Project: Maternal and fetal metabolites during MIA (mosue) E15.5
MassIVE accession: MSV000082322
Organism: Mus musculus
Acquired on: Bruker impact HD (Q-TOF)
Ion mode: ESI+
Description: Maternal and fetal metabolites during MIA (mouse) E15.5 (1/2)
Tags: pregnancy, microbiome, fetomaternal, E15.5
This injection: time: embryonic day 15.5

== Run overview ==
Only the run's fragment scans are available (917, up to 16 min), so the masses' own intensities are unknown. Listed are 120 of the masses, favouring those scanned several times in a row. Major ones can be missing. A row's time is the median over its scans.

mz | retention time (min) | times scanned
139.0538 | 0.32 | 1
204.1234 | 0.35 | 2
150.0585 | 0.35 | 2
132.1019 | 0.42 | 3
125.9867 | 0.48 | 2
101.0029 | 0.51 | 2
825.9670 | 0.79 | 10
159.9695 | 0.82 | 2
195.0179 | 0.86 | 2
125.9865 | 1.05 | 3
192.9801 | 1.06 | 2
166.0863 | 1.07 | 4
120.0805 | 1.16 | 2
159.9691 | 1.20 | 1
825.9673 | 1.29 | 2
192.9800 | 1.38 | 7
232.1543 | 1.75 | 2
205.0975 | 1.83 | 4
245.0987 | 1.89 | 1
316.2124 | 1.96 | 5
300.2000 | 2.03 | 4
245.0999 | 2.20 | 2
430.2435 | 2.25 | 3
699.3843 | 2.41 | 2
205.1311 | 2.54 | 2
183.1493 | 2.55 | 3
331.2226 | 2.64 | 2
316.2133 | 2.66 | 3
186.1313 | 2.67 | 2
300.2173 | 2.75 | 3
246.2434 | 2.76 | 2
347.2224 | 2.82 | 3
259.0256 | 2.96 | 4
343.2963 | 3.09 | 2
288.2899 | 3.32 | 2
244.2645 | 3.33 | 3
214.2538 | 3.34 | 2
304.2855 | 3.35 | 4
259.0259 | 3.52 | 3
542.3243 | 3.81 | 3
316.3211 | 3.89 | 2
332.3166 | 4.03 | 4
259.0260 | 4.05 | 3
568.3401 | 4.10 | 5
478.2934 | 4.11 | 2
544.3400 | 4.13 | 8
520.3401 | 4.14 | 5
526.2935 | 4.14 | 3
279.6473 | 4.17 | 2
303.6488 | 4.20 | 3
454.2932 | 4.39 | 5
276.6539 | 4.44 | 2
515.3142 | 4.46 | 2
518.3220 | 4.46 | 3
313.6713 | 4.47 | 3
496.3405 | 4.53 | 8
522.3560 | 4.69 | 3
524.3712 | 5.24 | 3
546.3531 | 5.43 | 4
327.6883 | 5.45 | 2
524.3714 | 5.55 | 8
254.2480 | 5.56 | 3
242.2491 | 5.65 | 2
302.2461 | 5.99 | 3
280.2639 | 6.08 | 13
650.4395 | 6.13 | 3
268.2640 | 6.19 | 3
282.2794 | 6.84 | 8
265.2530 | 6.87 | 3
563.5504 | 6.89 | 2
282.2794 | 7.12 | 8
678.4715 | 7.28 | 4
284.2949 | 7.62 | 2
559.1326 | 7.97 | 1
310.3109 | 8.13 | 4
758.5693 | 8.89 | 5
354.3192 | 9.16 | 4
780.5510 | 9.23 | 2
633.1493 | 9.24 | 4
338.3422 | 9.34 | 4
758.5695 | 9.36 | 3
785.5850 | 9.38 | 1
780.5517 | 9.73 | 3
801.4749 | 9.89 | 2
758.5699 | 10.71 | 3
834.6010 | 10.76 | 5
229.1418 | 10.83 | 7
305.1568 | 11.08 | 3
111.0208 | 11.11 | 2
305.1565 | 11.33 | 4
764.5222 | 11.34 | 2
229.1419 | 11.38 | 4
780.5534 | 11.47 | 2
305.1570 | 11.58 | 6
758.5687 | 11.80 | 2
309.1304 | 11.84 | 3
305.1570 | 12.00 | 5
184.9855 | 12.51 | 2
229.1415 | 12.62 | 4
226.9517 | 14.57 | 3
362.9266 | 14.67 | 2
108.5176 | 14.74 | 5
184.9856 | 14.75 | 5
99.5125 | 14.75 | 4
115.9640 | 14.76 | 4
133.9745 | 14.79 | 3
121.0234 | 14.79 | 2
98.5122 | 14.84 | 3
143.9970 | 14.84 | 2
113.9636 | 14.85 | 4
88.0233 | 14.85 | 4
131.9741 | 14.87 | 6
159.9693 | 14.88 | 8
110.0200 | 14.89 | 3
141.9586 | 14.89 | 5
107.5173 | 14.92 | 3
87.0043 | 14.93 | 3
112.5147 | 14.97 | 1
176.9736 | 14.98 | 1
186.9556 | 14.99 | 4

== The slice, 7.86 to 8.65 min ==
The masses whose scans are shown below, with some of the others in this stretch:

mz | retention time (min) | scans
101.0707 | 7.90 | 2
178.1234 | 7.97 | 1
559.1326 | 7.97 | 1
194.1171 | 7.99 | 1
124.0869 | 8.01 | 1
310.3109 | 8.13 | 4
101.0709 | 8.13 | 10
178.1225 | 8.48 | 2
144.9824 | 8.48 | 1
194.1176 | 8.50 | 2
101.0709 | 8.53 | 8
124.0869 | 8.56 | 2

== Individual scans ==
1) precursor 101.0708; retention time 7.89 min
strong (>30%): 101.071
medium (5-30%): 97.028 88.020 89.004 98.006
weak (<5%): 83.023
C4H9N2O+; most likely C4H8N2O as [M+H]+. No structure assigned.

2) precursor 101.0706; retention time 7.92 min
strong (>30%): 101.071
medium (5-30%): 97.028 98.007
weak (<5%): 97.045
Tentative composition C4H9N2O+.

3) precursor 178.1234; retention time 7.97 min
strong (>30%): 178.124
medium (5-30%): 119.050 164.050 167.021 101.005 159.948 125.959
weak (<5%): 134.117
Precursor loses C3H9N to 119.050.

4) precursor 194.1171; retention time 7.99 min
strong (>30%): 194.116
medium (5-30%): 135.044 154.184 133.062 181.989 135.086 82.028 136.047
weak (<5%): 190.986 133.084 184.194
C11H16NO2+; most likely C11H15NO2 as [M+H]+. No structure assigned.

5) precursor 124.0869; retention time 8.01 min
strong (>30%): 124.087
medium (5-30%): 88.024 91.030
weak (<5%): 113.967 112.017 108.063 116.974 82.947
C6H10N3+; most likely C6H9N3 as [M+H]+. No structure assigned.

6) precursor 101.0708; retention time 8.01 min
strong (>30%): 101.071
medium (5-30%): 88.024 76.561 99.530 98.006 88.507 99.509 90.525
C4H9N2O+; most likely C4H8N2O as [M+H]+. No structure assigned.

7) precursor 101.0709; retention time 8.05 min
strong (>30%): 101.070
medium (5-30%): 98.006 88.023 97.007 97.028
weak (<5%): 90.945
Tentative composition C4H9N2O+.

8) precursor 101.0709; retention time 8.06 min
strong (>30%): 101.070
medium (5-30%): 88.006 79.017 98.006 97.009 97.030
Tentative composition C4H9N2O+.

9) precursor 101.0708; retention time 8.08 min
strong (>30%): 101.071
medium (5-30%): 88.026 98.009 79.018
Composition C4H9N2O+; not identified further. This scan alone may not settle the call.

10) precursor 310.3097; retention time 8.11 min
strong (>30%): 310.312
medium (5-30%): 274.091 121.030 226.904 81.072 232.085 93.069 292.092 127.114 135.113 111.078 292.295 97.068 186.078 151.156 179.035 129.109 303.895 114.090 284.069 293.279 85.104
No annotation.

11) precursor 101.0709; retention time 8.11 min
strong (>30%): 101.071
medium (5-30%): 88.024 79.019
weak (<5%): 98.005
Composition C4H9N2O+; not identified further. This scan alone may not settle the call.

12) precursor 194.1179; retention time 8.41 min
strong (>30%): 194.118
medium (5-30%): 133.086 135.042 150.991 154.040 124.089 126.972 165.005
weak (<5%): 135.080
Composition C11H16NO2+; not identified further. This scan alone may not settle the call.

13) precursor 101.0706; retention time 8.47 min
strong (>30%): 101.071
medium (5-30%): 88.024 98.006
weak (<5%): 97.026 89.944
Tentative composition C4H9N2O+.

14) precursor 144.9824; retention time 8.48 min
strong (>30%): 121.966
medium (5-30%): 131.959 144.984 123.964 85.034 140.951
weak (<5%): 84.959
Likely inorganic or metal-containing ion. Confidence 0.80.

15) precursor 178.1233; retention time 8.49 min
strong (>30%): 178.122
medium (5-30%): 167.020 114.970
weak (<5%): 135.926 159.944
Composition C11H16NO+; not identified further. This scan alone may not settle the call.

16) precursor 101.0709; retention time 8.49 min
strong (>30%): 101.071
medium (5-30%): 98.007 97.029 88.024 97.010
Tentative composition C4H9N2O+.

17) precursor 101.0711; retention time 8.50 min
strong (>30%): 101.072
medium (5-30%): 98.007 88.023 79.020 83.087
Composition C4H9N2O+; not identified further. This scan alone may not settle the call.

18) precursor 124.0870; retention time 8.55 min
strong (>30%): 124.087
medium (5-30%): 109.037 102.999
Tentative composition C6H10N3+. This scan alone may not settle the call.

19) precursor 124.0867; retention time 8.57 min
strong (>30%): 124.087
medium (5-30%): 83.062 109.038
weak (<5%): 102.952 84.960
Tentative composition C6H10N3+. This scan alone may not settle the call.

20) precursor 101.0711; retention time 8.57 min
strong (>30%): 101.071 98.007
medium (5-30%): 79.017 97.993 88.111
Tentative composition C4H9N2O+.

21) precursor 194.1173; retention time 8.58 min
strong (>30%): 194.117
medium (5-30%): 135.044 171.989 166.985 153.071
Composition C11H16NO2+; not identified further.

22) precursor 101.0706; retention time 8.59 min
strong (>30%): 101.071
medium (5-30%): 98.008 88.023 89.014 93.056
Tentative composition C4H9N2O+.

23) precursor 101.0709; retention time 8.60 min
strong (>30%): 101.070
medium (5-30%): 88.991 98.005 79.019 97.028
Tentative composition C4H9N2O+.

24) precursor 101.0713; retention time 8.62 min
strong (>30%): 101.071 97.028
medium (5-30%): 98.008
Tentative composition C4H9N2O+. This scan alone may not settle the call.

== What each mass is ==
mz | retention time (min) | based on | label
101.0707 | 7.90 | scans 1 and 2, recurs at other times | probably C4H8N2O [M+H]+ (perhaps background, or a peak's tail)
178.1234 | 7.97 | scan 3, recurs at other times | unknown (perhaps background, or a peak's tail)
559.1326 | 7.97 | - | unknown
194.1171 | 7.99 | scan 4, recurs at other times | probably C11H15NO2 [M+H]+ (perhaps background, or a peak's tail)
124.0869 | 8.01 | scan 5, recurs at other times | probably C6H9N3 [M+H]+ (perhaps background, or a peak's tail)
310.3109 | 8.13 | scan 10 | unknown
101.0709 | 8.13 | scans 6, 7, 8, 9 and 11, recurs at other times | probably C4H8N2O [M+H]+ (perhaps background, or a peak's tail)
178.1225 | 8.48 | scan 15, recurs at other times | probably C11H16NO+ (perhaps background, or a peak's tail)
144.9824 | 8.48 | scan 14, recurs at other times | probably an inorganic or metal-containing ion (perhaps background, or a peak's tail)
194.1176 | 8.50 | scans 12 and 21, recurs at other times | probably C11H16NO2+ (perhaps background, or a peak's tail)
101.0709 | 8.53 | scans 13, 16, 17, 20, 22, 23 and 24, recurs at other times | tentatively C4H9N2O+ (perhaps background, or a peak's tail)
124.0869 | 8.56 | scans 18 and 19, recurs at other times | tentatively C6H10N3+ (perhaps background, or a peak's tail)